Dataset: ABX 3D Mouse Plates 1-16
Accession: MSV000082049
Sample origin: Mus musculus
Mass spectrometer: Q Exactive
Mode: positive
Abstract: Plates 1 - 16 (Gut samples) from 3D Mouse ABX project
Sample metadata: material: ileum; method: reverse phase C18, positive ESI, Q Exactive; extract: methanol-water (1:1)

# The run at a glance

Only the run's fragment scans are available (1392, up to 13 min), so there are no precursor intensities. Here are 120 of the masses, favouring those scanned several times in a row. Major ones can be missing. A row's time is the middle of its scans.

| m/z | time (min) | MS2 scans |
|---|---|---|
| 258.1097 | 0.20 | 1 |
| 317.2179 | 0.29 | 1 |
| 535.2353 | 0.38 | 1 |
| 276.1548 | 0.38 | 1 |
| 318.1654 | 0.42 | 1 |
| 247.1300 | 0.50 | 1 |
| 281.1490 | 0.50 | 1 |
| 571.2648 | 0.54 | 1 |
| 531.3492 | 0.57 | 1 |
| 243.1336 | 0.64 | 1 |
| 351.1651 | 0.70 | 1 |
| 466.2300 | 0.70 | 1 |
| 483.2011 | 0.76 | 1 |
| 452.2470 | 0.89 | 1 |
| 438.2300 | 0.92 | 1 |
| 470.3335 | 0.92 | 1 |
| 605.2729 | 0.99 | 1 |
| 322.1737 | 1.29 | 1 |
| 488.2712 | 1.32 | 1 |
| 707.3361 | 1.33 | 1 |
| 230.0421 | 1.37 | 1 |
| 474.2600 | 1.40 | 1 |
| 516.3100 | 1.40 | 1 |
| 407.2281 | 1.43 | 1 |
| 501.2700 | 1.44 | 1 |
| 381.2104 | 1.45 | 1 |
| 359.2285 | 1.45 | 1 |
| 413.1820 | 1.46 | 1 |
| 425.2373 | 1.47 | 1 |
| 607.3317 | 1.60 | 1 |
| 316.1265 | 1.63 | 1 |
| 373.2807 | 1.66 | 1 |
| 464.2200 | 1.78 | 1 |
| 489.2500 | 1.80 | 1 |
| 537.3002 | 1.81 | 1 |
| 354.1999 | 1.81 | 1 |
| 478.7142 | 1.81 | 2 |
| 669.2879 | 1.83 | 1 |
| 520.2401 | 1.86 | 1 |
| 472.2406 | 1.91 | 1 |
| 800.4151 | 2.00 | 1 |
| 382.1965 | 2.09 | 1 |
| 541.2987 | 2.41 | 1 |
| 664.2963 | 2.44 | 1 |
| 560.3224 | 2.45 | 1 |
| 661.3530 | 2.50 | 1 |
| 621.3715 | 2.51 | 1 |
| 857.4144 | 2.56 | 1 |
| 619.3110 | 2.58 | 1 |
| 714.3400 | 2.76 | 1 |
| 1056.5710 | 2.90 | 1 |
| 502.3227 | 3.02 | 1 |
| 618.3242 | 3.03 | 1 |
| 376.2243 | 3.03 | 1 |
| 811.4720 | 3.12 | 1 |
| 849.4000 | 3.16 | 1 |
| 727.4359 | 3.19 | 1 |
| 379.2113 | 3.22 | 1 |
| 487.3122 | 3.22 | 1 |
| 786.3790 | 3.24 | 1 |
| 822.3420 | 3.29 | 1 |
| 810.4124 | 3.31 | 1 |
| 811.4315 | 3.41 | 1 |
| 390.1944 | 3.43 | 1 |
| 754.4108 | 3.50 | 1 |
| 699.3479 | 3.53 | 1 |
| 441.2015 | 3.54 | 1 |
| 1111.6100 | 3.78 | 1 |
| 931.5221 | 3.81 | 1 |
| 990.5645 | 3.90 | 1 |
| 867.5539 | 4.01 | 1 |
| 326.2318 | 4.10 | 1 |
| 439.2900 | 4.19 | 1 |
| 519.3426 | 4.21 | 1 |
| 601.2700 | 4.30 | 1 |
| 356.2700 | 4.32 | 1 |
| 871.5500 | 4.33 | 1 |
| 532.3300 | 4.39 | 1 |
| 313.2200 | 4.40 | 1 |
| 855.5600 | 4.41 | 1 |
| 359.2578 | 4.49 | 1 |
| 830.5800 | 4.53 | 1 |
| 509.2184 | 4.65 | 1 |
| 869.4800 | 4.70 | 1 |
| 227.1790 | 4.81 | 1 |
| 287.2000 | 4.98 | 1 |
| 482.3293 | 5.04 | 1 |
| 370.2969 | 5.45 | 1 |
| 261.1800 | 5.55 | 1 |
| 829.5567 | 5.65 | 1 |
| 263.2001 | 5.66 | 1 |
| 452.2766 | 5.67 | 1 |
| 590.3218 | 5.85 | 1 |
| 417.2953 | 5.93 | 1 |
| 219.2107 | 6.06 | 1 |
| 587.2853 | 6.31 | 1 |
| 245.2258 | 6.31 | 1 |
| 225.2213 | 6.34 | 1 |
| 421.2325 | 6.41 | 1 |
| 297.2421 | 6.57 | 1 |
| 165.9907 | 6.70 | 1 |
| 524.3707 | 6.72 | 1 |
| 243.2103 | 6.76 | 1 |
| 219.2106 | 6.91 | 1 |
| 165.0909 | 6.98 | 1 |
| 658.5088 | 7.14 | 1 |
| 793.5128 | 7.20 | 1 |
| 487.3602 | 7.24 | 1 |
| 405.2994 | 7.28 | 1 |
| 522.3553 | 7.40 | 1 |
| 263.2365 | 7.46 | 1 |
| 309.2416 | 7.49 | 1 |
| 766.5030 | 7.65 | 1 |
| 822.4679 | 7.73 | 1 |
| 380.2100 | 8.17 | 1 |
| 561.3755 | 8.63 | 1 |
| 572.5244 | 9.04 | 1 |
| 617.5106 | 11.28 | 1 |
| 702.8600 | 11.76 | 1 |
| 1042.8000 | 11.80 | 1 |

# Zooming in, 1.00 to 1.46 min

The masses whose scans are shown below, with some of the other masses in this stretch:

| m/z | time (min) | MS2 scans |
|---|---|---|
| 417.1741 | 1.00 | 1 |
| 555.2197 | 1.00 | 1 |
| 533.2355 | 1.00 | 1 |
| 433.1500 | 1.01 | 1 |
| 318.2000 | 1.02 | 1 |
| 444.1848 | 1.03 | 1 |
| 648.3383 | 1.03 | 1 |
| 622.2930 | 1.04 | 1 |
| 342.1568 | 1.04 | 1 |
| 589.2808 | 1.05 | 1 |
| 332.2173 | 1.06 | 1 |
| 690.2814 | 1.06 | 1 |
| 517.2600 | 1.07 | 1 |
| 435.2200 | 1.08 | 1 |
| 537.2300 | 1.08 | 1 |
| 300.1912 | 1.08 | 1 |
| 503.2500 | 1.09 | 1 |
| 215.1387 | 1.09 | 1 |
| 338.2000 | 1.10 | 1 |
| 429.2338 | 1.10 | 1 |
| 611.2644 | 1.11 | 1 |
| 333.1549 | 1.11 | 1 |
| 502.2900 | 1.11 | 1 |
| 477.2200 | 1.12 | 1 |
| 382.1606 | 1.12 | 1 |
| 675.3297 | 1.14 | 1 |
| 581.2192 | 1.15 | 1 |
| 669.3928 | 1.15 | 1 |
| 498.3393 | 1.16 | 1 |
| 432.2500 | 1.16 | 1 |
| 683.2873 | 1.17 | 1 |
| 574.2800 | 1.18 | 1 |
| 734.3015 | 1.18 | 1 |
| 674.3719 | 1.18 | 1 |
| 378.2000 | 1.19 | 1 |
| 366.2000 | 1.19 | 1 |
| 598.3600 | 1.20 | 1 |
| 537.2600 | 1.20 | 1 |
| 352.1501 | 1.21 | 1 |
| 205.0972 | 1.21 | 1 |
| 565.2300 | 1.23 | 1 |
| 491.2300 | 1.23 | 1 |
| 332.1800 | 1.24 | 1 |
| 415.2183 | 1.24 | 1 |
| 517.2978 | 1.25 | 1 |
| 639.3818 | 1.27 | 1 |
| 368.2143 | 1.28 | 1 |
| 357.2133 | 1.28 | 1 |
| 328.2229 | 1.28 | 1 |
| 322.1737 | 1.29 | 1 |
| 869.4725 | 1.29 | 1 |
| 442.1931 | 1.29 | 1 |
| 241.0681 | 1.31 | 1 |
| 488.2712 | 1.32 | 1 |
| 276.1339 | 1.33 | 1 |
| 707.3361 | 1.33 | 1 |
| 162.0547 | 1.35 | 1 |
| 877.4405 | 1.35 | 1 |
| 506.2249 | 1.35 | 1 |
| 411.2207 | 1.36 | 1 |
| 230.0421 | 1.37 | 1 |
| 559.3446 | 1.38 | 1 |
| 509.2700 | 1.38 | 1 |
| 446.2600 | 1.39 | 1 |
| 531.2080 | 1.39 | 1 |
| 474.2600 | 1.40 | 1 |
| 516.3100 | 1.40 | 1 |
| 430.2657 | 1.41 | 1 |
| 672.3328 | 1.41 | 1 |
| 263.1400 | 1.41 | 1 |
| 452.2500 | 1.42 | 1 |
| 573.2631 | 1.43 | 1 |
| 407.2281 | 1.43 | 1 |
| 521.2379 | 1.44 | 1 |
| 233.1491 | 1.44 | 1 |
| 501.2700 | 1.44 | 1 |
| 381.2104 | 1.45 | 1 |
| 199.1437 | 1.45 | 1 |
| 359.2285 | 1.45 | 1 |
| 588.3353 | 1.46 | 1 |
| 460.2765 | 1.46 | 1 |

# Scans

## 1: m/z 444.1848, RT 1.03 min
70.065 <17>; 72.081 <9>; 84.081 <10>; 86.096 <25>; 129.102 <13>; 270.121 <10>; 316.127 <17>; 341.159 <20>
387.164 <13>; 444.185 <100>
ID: Ion C19H27N5NaO6+, likely [M+Na]+ of C19H27N5O6; structure open. Confidence 0.89. Likely class: Polypeptides.
Peak assignments:
- 70.065 C4H8N+
- 72.081 C4H10N+
- 84.081 C5H10N+
- 86.096 C5H12N+
- 270.121 C13H17N3NaO2+
- 316.127 C14H19N3NaO4+
- 341.159 C16H22N4NaO3+
- 387.164 C17H24N4NaO5+ (loss of C2H3NO)
- 444.185 C19H27N5NaO6+ precursor

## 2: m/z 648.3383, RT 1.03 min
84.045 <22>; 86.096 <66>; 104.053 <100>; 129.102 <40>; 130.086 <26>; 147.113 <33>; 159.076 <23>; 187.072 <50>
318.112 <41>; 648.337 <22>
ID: Tentative composition C27H50N7O9S+. Confidence 0.65.
Peak assignments:
- 84.045 C4H6NO+
- 86.096 C5H12N+
- 104.053 C4H10NS+
- 130.086 C6H12NO2+
- 147.113 C6H15N2O2+
- 159.076 C6H11N2O3+
- 187.072 C7H11N2O4+
- 648.337 C27H50N7O9S+ precursor

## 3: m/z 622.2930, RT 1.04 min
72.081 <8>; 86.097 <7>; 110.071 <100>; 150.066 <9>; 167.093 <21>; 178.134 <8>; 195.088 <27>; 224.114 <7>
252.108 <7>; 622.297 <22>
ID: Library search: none. No confident formula. Fragments with one fitting formula: 167.093 C7H11N4O+, 110.071 C5H8N3+, 86.097 C5H12N+, 72.081 C4H10N+. Possible markers: 110.071 (histidine immonium).

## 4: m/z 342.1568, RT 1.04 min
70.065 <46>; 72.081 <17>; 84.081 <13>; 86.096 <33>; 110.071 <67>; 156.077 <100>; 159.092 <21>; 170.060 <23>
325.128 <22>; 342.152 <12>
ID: Composition C17H20N5O3+; not identified further. Confidence 0.99.
Peak assignments:
- 70.065 C4H8N+
- 72.081 C4H10N+
- 84.081 C5H10N+
- 86.096 C5H12N+
- 110.071 C5H8N3+
- 156.077 C6H10N3O2+
- 159.092 C10H11N2+
- 170.060 C11H8NO+
- 325.128 C17H17N4O3+ (loss of NH3)
- 342.152 C17H20N5O3+ precursor

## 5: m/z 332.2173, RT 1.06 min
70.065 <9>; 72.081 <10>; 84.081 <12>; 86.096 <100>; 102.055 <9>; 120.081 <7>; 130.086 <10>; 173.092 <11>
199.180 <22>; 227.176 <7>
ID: Ion C15H30N3O5+, likely [M+H]+ of C15H29N3O5; structure open. Confidence 0.99.
Possible structures for C15H29N3O5 [M+H]+ (probability):
- Leu-Leu-Ser, CC(C)CC(N)C(=O)NC(CC(C)C)C(=O)NC(CO)C(=O)O: 0.15
- Ile-Leu-Ser, CCC(C)C(N)C(=O)NC(CC(C)C)C(=O)NC(CO)C(=O)O: 0.07
- Leu-Ile-Ser, CCC(C)C(NC(=O)C(N)CC(C)C)C(=O)NC(CO)C(=O)O: 0.06
- not listed: 0.72
Peak assignments:
- 70.065 C4H8N+
- 72.081 C4H10N+
- 84.081 C5H10N+
- 86.096 C5H12N+
- 102.055 C4H8NO2+
- 120.081 C8H10N+
- 130.086 C6H12NO2+
- 173.092 C7H13N2O3+
- 199.180 C11H23N2O+
- 227.176 C12H23N2O2+

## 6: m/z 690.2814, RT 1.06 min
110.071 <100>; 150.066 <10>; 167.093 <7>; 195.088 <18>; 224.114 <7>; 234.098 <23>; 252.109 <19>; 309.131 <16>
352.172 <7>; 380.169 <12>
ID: Tentative composition C29H40N9O11+. Confidence 0.54.
Peak assignments:
- 110.071 C5H8N3+
- 150.066 C7H8N3O+
- 167.093 C7H11N4O+
- 195.088 C8H11N4O2+
- 224.114 C9H14N5O2+
- 234.098 C10H12N5O2+
- 252.109 C10H14N5O3+
- 309.131 C12H17N6O4+
- 380.169 C15H22N7O5+

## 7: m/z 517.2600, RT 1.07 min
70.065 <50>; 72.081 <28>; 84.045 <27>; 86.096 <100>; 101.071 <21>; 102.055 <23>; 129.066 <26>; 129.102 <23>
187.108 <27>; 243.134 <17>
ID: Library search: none. Ranked ion formulas (unconfirmed): C20H41N2O13+, score 0.40. Fragments with one fitting formula: 129.066 C5H9N2O2+, 102.055 C4H8NO2+, 101.071 C4H9N2O+, 86.096 C5H12N+, 84.045 C4H6NO+, 72.081 C4H10N+, 70.065 C4H8N+. Possible markers: 86.096 (leucine or isoleucine immonium), 84.045 (glutamate or glutamine fragment), 70.065 (proline immonium).

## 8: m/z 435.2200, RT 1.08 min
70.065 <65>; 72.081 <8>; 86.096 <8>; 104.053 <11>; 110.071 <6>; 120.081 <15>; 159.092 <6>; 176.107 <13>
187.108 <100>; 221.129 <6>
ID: Tentative composition C19H32N4NaO6+. Another ion of the same compound would help confirm this. Confidence 0.60.
Peak assignments:
- 70.065 C4H8N+
- 72.081 C4H10N+
- 86.096 C5H12N+
- 110.071 C5H8N3+
- 120.081 C8H10N+
- 159.092 C10H11N2+
- 176.107 C11H14NO+
- 187.108 C8H15N2O3+

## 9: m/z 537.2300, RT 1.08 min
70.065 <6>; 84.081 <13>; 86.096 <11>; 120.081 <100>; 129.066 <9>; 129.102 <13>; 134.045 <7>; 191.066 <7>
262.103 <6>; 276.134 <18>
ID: Ion C23H33N6O9+, likely [M+H]+ of C23H32N6O9; structure open. Confidence 0.97.
Peak assignments:
- 70.065 C4H8N+
- 84.081 C5H10N+
- 86.096 C5H12N+
- 120.081 C8H10N+
- 129.066 C5H9N2O2+
- 134.045 C4H8NO4+
- 191.066 C6H11N2O5+
- 262.103 C9H16N3O6+
- 276.134 C14H18N3O3+

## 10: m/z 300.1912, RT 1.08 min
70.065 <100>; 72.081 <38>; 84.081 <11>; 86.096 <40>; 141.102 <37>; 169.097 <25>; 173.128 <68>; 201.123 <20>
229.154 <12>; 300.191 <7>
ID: Composition C14H26N3O4+; not identified further. Another ion of the same compound would help confirm this. Confidence 0.94.
Peak assignments:
- 70.065 C4H8N+
- 72.081 C4H10N+
- 84.081 C5H10N+
- 86.096 C5H12N+
- 141.102 C7H13N2O+
- 169.097 C8H13N2O2+
- 173.128 C8H17N2O2+
- 201.123 C9H17N2O3+ (loss of C5H9NO)
- 229.154 C11H21N2O3+ (loss of C3H5NO)
- 300.191 C14H26N3O4+ precursor

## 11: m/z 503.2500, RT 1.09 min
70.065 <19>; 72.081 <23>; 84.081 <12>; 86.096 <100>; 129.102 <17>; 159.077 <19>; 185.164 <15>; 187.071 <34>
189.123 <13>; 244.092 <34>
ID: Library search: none. Ranked ion formulas (unconfirmed): C25H35N4O7+, score 0.18. Fragments with one fitting formula: 159.077 C6H11N2O3+, 86.096 C5H12N+, 84.081 C5H10N+, 72.081 C4H10N+, 70.065 C4H8N+. Possible markers: 86.096 (leucine or isoleucine immonium), 70.065 (proline immonium).

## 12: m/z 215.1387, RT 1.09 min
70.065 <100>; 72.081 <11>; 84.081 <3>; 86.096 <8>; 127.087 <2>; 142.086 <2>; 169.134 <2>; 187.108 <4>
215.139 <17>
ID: Composition C10H19N2O3+; not identified further. May be an in-source fragment. Confidence 1.00.
Peak assignments:
- 70.065 C4H8N+
- 72.081 C4H10N+
- 86.096 C5H12N+
- 215.139 C10H19N2O3+ precursor

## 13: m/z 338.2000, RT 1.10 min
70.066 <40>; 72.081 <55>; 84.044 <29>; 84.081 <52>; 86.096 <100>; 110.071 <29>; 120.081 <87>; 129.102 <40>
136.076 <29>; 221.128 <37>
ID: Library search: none. No confident formula. Fragments with one fitting formula: 136.076 C8H10NO+, 120.081 C8H10N+, 110.071 C5H8N3+, 86.096 C5H12N+, 84.081 C5H10N+, 84.044 C4H6NO+, 72.081 C4H10N+, 70.066 C4H8N+. Possible markers: 136.076 (tyrosine immonium), 120.081 (phenylalanine immonium), 110.071 (histidine immonium).

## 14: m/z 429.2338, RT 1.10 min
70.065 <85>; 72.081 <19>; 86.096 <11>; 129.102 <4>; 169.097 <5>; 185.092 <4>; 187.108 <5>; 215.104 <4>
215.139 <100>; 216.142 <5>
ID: Ion C19H33N4O7+, likely [M+H]+ of C19H32N4O7; structure open. Confidence 1.00.
Possible structures for C19H32N4O7 [M+H]+ (probability):
- CC(C)C(N)C(=O)NC(CC(=O)O)C(=O)N1CCCC1C(=O)NC(C(=O)O)C(C)C (in silico): 0.22
- not listed: 0.78
Peak assignments:
- 70.065 C4H8N+
- 72.081 C4H10N+
- 86.096 C5H12N+
- 169.097 C8H13N2O2+
- 185.092 C8H13N2O3+
- 187.108 C8H15N2O3+
- 215.139 C10H19N2O3+

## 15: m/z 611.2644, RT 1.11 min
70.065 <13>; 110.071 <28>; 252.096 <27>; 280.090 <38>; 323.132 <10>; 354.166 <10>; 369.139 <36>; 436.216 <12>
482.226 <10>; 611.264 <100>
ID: Ion C24H40N6NaO11+, likely [M+Na]+ of C24H40N6O11; structure open. Confidence 0.95.
Peak assignments:
- 70.065 C4H8N+
- 110.071 C5H8N3+
- 252.096 C9H15N3NaO4+
- 611.264 C24H40N6NaO11+ precursor

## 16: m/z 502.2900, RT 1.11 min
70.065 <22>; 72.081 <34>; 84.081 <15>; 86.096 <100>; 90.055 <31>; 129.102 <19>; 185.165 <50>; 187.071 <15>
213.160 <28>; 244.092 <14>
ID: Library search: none. Ranked ion formulas (unconfirmed): C27H40N3O6+, score 0.40. Fragments with one fitting formula: 90.055 C3H8NO2+, 86.096 C5H12N+, 84.081 C5H10N+, 72.081 C4H10N+, 70.065 C4H8N+. Possible markers: 86.096 (leucine or isoleucine immonium), 70.065 (proline immonium).

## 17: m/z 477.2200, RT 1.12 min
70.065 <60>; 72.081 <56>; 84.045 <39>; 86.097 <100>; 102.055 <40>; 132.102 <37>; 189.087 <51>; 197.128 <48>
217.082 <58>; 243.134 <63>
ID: Tentative composition C23H30N6NaO4+. Another ion of the same compound would help confirm this. Confidence 0.73.
Peak assignments:
- 70.065 C4H8N+
- 72.081 C4H10N+
- 84.045 C4H6NO+
- 86.097 C5H12N+
- 102.055 C4H8NO2+
- 132.102 C6H14NO2+
- 189.087 C7H13N2O4+
- 197.128 C10H17N2O2+
- 243.134 C11H19N2O4+

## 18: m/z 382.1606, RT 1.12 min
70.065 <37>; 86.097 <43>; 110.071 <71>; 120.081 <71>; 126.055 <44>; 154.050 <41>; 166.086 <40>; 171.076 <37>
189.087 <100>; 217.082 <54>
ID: Ion C17H24N3O7+, likely [M+H]+ of C17H23N3O7; structure open. Confidence 0.98.
Possible structures for C17H23N3O7 [M+H]+ (probability):
- Asp-Thr-Phe, CC(O)C(NC(=O)C(N)CC(=O)O)C(=O)NC(Cc1ccccc1)C(=O)O: 0.09
- Ser-Glu-Phe, NC(CO)C(=O)NC(CCC(=O)O)C(=O)NC(Cc1ccccc1)C(=O)O: 0.07
- Glu-Ser-Phe, NC(CCC(=O)O)C(=O)NC(CO)C(=O)NC(Cc1ccccc1)C(=O)O: 0.04
- not listed: 0.80
Peak assignments:
- 70.065 C4H8N+
- 86.097 C5H12N+
- 110.071 C5H8N3+
- 120.081 C8H10N+
- 126.055 C6H8NO2+
- 154.050 C7H8NO3+
- 166.086 C9H12NO2+
- 171.076 C7H11N2O3+
- 189.087 C7H13N2O4+
- 217.082 C8H13N2O5+

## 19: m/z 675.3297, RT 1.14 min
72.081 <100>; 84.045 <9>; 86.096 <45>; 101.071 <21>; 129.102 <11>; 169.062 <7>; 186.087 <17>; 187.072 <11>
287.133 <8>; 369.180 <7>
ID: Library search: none. No confident formula. Fragments with one fitting formula: 101.071 C4H9N2O+, 86.096 C5H12N+, 84.045 C4H6NO+, 72.081 C4H10N+. Possible markers: 86.096 (leucine or isoleucine immonium).

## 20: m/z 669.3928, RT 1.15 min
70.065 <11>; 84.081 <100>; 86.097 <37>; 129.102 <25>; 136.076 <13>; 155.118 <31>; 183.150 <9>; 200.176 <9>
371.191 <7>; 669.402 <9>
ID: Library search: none. No confident formula. Fragments with one fitting formula: 155.118 C8H15N2O+, 136.076 C8H10NO+, 86.097 C5H12N+, 84.081 C5H10N+, 70.065 C4H8N+. Possible markers: 86.097 (leucine or isoleucine immonium), 84.081 (lysine or pipecolate immonium).

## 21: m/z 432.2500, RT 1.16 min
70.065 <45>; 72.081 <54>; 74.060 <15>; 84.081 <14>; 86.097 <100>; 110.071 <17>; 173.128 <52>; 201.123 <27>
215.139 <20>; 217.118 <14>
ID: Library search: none. No confident formula. Fragments with one fitting formula: 173.128 C8H17N2O2+, 110.071 C5H8N3+, 86.097 C5H12N+, 84.081 C5H10N+, 74.060 C3H8NO+, 72.081 C4H10N+, 70.065 C4H8N+. Possible markers: 110.071 (histidine immonium), 86.097 (leucine or isoleucine immonium), 70.065 (proline immonium).

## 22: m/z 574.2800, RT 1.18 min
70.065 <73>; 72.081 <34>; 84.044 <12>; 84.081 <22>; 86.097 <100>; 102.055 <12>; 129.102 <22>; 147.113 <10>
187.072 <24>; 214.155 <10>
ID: Tentative composition C23H40N7O10+. Another ion of the same compound would help confirm this. Confidence 0.59.
Peak assignments:
- 70.065 C4H8N+
- 72.081 C4H10N+
- 84.044 C4H6NO+
- 84.081 C5H10N+
- 86.097 C5H12N+
- 102.055 C4H8NO2+
- 147.113 C6H15N2O2+
- 214.155 C10H20N3O2+

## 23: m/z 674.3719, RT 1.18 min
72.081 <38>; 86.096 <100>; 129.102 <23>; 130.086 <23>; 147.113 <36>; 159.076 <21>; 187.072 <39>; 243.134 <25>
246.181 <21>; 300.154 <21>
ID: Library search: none. No confident formula. Fragments with one fitting formula: 159.076 C6H11N2O3+, 147.113 C6H15N2O2+, 130.086 C6H12NO2+, 86.096 C5H12N+, 72.081 C4H10N+. Possible markers: 86.096 (leucine or isoleucine immonium).

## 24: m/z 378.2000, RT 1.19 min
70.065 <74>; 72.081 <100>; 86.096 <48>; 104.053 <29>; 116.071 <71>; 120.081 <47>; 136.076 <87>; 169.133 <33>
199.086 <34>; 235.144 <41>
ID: Ion C19H28N3O5+, likely [M+H]+ of C19H27N3O5; structure open. This scan alone may not settle the call. Confidence 0.80.
Possible structures for C19H27N3O5 [M+H]+ (probability):
- Val-Tyr-Pro, CC(C)C(N)C(=O)NC(Cc1ccc(O)cc1)C(=O)N1CCCC1C(=O)O: 0.20
- Tyr-Val-Pro, CC(C)C(NC(=O)C(N)Cc1ccc(O)cc1)C(=O)N1CCCC1C(=O)O: 0.14
- not listed: 0.66
Peak assignments:
- 70.065 C4H8N+
- 72.081 C4H10N+
- 86.096 C5H12N+
- 116.071 C5H10NO2+
- 120.081 C8H10N+
- 136.076 C8H10NO+
- 169.133 C9H17N2O+
- 199.086 C12H11N2O+
- 235.144 C13H19N2O2+

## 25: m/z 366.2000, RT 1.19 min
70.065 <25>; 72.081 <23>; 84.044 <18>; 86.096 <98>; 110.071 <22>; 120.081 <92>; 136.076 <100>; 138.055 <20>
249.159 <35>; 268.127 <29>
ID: Tentative composition C16H29N3NaO5+. Another ion of the same compound would help confirm this. Confidence 0.52.
Peak assignments:
- 70.065 C4H8N+
- 72.081 C4H10N+
- 84.044 C4H6NO+
- 86.096 C5H12N+
- 110.071 C5H8N3+
- 120.081 C8H10N+
- 136.076 C8H10NO+
- 138.055 C7H8NO2+
- 249.159 C14H21N2O2+
- 268.127 C10H19N3NaO4+ (loss of C6H10O)

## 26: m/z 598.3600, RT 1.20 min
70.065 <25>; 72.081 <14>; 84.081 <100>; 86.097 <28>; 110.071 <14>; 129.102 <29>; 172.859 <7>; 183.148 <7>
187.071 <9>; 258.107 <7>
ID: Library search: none. No confident formula. Fragments with one fitting formula: 110.071 C5H8N3+, 86.097 C5H12N+, 84.081 C5H10N+, 72.081 C4H10N+, 70.065 C4H8N+. Possible markers: 86.097 (leucine or isoleucine immonium), 84.081 (lysine or pipecolate immonium), 70.065 (proline immonium).

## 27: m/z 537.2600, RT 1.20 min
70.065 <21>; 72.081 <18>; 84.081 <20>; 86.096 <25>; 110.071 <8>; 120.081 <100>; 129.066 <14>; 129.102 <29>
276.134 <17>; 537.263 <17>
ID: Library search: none. No confident formula. Fragments with one fitting formula: 129.066 C5H9N2O2+, 120.081 C8H10N+, 110.071 C5H8N3+, 86.096 C5H12N+, 84.081 C5H10N+, 72.081 C4H10N+, 70.065 C4H8N+. Possible markers: 120.081 (phenylalanine immonium), 86.096 (leucine or isoleucine immonium), 84.081 (lysine or pipecolate immonium).

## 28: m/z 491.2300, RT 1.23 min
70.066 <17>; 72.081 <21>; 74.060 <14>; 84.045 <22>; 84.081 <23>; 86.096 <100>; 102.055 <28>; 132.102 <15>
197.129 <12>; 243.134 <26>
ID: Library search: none. No confident formula. Fragments with one fitting formula: 132.102 C6H14NO2+, 102.055 C4H8NO2+, 86.096 C5H12N+, 84.081 C5H10N+, 84.045 C4H6NO+, 74.060 C3H8NO+, 72.081 C4H10N+, 70.066 C4H8N+. Possible markers: 86.096 (leucine or isoleucine immonium), 84.081 (lysine or pipecolate immonium), 84.045 (glutamate or glutamine fragment).

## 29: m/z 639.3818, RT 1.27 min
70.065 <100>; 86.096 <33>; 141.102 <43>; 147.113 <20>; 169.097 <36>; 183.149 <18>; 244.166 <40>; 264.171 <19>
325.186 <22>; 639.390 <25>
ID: Tentatively CC(C)CC(NC(=O)C1CCCN1C(=O)C(C)N)C(=O)NC(CC(N)=O)C(=O)N1CCCC1C(=O)NC(CCCCN)C(=O)O or a related isomer (C29H50N8O8, [M+H]+). Confidence 0.52.
Possible structures for C29H50N8O8 [M+H]+ (probability):
- CC(C)CC(NC(=O)C1CCCN1C(=O)C(C)N)C(=O)NC(CC(N)=O)C(=O)N1CCCC1C(=O)NC(CCCCN)C(=O)O: 0.28
- not listed: 0.72
Peak assignments:
- 70.065 C4H8N+
- 86.096 C5H12N+
- 141.102 C7H13N2O+
- 147.113 C6H15N2O2+
- 169.097 C8H13N2O2+
- 183.149 C10H19N2O+
- 244.166 C11H22N3O3+
- 264.171 C14H22N3O2+

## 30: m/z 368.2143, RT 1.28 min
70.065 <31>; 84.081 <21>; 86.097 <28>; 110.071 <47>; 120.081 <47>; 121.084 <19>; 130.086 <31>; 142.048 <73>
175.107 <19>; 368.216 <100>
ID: Ion C16H31N3NaO5+, likely [M+Na]+ of C16H31N3O5; structure open. Another ion of the same compound would help confirm this. Confidence 0.80.
Peak assignments:
- 70.065 C4H8N+
- 84.081 C5H10N+
- 86.097 C5H12N+
- 110.071 C5H8N3+
- 120.081 C8H10N+
- 130.086 C6H12NO2+
- 142.048 C4H9NNaO3+
- 175.107 C7H15N2O3+
- 368.216 C16H31N3NaO5+ precursor

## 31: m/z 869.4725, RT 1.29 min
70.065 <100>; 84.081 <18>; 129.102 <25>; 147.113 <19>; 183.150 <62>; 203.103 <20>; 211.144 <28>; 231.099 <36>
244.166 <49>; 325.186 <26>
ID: Tentatively CC(C)CC(NC(=O)C1CCCN1C(=O)C(C)NC(=O)C(CCC(=O)O)NC(=O)C(N)C(C)O)C(=O)NC(CC(N)=O)C(=O)N1CCCC1C(=O)NC(CCCCN)C(=O)O or a related isomer (C38H64N10O13, [M+H]+). Confidence 0.50. Likely class: Polypeptides.
Possible structures for C38H64N10O13 [M+H]+ (probability):
- CC(C)CC(NC(=O)C1CCCN1C(=O)C(C)NC(=O)C(CCC(=O)O)NC(=O)C(N)C(C)O)C(=O)NC(CC(N)=O)C(=O)N1CCCC1C(=O)NC(CCCCN)C(=O)O: 0.18
- CCC(C)C(NC(=O)C1CCCN1C(=O)C(C)NC(=O)C(CCC(=O)O)NC(=O)C(N)C(C)O)C(=O)NC(CC(N)=O)C(=O)N1CCCC1C(=O)NC(CCCCN)C(=O)O (in silico): 0.03
- not listed: 0.79
Peak assignments:
- 70.065 C4H8N+
- 84.081 C5H10N+
- 147.113 C6H15N2O2+
- 183.150 C10H19N2O+
- 211.144 C11H19N2O2+
- 231.099 C10H11N6O+
- 244.166 C11H22N3O3+

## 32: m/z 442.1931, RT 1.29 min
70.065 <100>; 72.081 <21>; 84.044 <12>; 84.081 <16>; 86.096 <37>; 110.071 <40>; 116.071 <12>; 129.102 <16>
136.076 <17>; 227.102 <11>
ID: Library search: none. Ranked ion formulas (unconfirmed): C18H28N5O8+, score 0.37. Fragments with one fitting formula: 136.076 C8H10NO+, 116.071 C5H10NO2+, 110.071 C5H8N3+, 86.096 C5H12N+, 84.081 C5H10N+, 84.044 C4H6NO+, 72.081 C4H10N+, 70.065 C4H8N+. Possible markers: 136.076 (tyrosine immonium), 110.071 (histidine immonium), 86.096 (leucine or isoleucine immonium).

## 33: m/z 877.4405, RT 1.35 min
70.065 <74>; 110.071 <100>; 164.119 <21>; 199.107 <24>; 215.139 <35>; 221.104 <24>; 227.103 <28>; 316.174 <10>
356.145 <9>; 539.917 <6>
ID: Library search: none. No confident formula. Fragments with one fitting formula: 110.071 C5H8N3+, 70.065 C4H8N+. Possible markers: 110.071 (histidine immonium), 70.065 (proline immonium).

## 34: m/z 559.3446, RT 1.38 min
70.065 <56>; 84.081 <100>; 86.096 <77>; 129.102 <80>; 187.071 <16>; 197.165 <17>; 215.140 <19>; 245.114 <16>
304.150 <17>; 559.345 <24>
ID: Tentative composition C25H47N6O8+. Confidence 0.58.
Peak assignments:
- 70.065 C4H8N+
- 84.081 C5H10N+
- 86.096 C5H12N+
- 187.071 C7H11N2O4+
- 197.165 C11H21N2O+
- 304.150 C12H22N3O6+
- 559.345 C25H47N6O8+ precursor

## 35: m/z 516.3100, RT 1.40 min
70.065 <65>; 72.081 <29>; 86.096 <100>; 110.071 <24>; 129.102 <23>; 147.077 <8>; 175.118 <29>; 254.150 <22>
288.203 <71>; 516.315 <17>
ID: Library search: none. No confident formula. Fragments with one fitting formula: 147.077 C5H11N2O3+, 110.071 C5H8N3+, 86.096 C5H12N+, 72.081 C4H10N+, 70.065 C4H8N+. Possible markers: 110.071 (histidine immonium), 86.096 (leucine or isoleucine immonium), 70.065 (proline immonium).

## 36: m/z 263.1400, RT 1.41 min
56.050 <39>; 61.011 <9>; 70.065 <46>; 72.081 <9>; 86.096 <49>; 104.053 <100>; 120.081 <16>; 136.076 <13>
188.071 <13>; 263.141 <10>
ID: Tentative composition C14H19N2O3+. This scan alone may not settle the call. Confidence 0.60.
Possible structures for C14H18N2O3 [M+H]+ (probability):
- Prolylyphenylalanine, O=C(O)C(Cc1ccccc1)NC(=O)C1CCCN1: 0.12
- not listed: 0.88
Peak assignments:
- 56.050 C3H6N+
- 70.065 C4H8N+
- 72.081 C4H10N+
- 86.096 C5H12N+
- 120.081 C8H10N+
- 136.076 C8H10NO+
- 188.071 C11H10NO2+ (loss of C3H9NO)
- 263.141 C14H19N2O3+ precursor

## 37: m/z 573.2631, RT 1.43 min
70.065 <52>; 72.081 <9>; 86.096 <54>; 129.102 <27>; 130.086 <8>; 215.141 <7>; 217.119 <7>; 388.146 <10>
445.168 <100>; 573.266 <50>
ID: Ion C25H38N6NaO8+, likely [M+Na]+ of C25H38N6O8; structure open. Another ion of the same compound would help confirm this. Confidence 0.86.
Peak assignments:
- 70.065 C4H8N+
- 72.081 C4H10N+
- 86.096 C5H12N+
- 130.086 C6H12NO2+
- 215.141 C13H20NaO+
- 388.146 C14H22N5O8+
- 445.168 C19H26N4NaO7+
- 573.266 C25H38N6NaO8+ precursor

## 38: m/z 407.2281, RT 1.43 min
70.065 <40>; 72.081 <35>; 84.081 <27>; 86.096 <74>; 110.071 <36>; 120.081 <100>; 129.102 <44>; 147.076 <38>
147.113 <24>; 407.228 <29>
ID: Ion C20H31N4O5+, likely [M+H]+ of C20H30N4O5; structure open. Confidence 0.90.
Possible structures for C20H30N4O5 [M+H]+ (probability):
- CC(=O)NC(C)C(=O)NC(Cc1ccccc1)C(=O)NC(CCCCN)C(=O)O (in silico): 0.18
- NCCCCC(NC(=O)C(Cc1ccccc1)NC(=O)C1CC(O)CN1)C(=O)O (in silico): 0.03
- not listed: 0.79
Peak assignments:
- 70.065 C4H8N+
- 72.081 C4H10N+
- 84.081 C5H10N+
- 86.096 C5H12N+
- 110.071 C5H8N3+
- 120.081 C8H10N+
- 147.076 C5H11N2O3+
- 147.113 C6H15N2O2+
- 407.228 C20H31N4O5+ precursor

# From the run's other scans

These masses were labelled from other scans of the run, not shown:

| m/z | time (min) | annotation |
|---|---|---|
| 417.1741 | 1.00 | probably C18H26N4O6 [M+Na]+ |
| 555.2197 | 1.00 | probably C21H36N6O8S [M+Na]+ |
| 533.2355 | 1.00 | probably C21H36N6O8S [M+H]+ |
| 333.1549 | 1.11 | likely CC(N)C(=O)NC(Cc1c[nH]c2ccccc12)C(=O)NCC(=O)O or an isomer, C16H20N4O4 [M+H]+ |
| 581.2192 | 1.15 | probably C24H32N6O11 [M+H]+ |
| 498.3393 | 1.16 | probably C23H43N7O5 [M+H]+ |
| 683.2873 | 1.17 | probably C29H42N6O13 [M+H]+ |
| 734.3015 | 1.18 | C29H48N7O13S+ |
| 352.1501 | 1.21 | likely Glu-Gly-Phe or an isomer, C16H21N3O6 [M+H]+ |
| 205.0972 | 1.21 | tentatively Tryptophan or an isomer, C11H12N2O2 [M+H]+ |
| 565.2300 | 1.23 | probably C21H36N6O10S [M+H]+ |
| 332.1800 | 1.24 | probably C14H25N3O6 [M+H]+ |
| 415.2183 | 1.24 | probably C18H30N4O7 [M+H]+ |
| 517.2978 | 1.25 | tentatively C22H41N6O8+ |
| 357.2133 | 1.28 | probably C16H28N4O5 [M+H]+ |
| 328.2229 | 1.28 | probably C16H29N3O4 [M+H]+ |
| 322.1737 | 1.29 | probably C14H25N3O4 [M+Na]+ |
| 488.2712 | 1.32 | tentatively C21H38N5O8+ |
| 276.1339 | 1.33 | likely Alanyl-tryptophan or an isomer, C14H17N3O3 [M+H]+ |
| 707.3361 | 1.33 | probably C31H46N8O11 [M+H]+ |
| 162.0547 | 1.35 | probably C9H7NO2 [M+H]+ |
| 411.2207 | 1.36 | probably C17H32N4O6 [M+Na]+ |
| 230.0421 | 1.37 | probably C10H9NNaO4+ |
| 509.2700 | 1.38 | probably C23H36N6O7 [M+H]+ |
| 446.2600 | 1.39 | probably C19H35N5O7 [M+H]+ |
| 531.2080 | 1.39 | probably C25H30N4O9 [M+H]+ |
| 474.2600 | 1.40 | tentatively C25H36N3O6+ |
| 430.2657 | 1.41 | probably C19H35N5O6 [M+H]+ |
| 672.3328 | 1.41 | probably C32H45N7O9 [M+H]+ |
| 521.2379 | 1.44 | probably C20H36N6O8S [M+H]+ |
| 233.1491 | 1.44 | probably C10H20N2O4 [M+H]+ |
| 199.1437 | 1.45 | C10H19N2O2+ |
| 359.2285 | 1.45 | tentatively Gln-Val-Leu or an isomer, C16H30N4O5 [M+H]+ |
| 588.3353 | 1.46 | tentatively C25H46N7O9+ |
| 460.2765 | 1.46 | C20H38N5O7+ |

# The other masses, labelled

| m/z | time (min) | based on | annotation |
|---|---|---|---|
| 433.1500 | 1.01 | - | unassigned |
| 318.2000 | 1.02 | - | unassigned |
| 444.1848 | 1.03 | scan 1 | probably C19H27N5O6 [M+Na]+ |
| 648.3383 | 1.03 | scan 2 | tentatively C27H50N7O9S+ |
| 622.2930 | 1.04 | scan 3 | unassigned |
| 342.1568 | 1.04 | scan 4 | C17H20N5O3+ |
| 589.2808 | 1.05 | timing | probably [M+H]+ of the molecule that gives 611.2644 (C24H40N6O11) |
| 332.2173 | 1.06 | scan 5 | probably C15H29N3O5 [M+H]+ |
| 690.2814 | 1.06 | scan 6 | tentatively C29H40N9O11+ |
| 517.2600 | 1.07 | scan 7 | unassigned |
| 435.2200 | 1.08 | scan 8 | tentatively C19H32N4NaO6+ |
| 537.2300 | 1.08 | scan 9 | probably C23H32N6O9 [M+H]+ |
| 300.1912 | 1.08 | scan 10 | probably C14H26N3O4+ |
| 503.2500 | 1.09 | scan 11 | unassigned |
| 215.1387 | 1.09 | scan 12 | C10H19N2O3+ |
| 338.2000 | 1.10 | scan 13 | unassigned |
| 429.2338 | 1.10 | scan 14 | probably C19H32N4O7 [M+H]+ |
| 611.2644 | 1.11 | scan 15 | probably C24H40N6O11 [M+Na]+ |
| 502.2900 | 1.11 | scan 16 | unassigned |
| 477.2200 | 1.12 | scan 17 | tentatively C23H30N6NaO4+ |
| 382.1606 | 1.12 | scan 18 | probably C17H23N3O7 [M+H]+ |
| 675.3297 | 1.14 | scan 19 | unassigned |
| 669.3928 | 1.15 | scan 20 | unassigned |
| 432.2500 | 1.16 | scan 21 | unassigned |
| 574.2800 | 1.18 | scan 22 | tentatively C23H40N7O10+ |
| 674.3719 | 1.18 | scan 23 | unassigned |
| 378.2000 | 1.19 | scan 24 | probably C19H27N3O5 [M+H]+ |
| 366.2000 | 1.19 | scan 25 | tentatively C16H29N3NaO5+ |
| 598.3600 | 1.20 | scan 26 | unassigned |
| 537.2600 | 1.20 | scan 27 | unassigned |
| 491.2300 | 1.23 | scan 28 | unassigned |
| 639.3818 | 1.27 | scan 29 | tentatively CC(C)CC(NC(=O)C1CCCN1C(=O)C(C)N)C(=O)NC(CC(N)=O)C(=O)N1CCCC1C(=O)NC(CCCCN)C(=O)O or an isomer, C29H50N8O8 [M+H]+ |
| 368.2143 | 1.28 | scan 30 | probably C16H31N3O5 [M+Na]+ |
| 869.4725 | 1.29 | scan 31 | tentatively CC(C)CC(NC(=O)C1CCCN1C(=O)C(C)NC(=O)C(CCC(=O)O)NC(=O)C(N)C(C)O)C(=O)NC(CC(N)=O)C(=O)N1CCCC1C(=O)NC(CCCCN)C(=O)O or an isomer, C38H64N10O13 [M+H]+ |
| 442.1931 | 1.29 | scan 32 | unassigned |
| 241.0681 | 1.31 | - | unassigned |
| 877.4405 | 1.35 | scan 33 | unassigned |
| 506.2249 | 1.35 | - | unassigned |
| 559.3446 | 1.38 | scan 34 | tentatively C25H47N6O8+ |
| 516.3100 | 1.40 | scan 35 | unassigned |
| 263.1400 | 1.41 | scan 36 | tentatively C14H19N2O3+ |
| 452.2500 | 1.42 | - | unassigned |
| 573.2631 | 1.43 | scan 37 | probably C25H38N6O8 [M+Na]+ |
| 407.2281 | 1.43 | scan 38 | probably C20H30N4O5 [M+H]+ |
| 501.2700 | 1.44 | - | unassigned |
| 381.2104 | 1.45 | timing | probably [M+Na]+ of the molecule that gives 359.2285 (tentatively Gln-Val-Leu or an isomer) |

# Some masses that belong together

- At 1.11 min, 2 masses probably come from one molecule, C24H40N6O11: 611.2644 [M+Na]+ and 589.2808 [M+H]+.
- At 1.45 min, 2 masses probably come from one molecule, tentatively Gln-Val-Leu or an isomer (C16H30N4O5): 359.2285 [M+H]+ and 381.2104 [M+Na]+.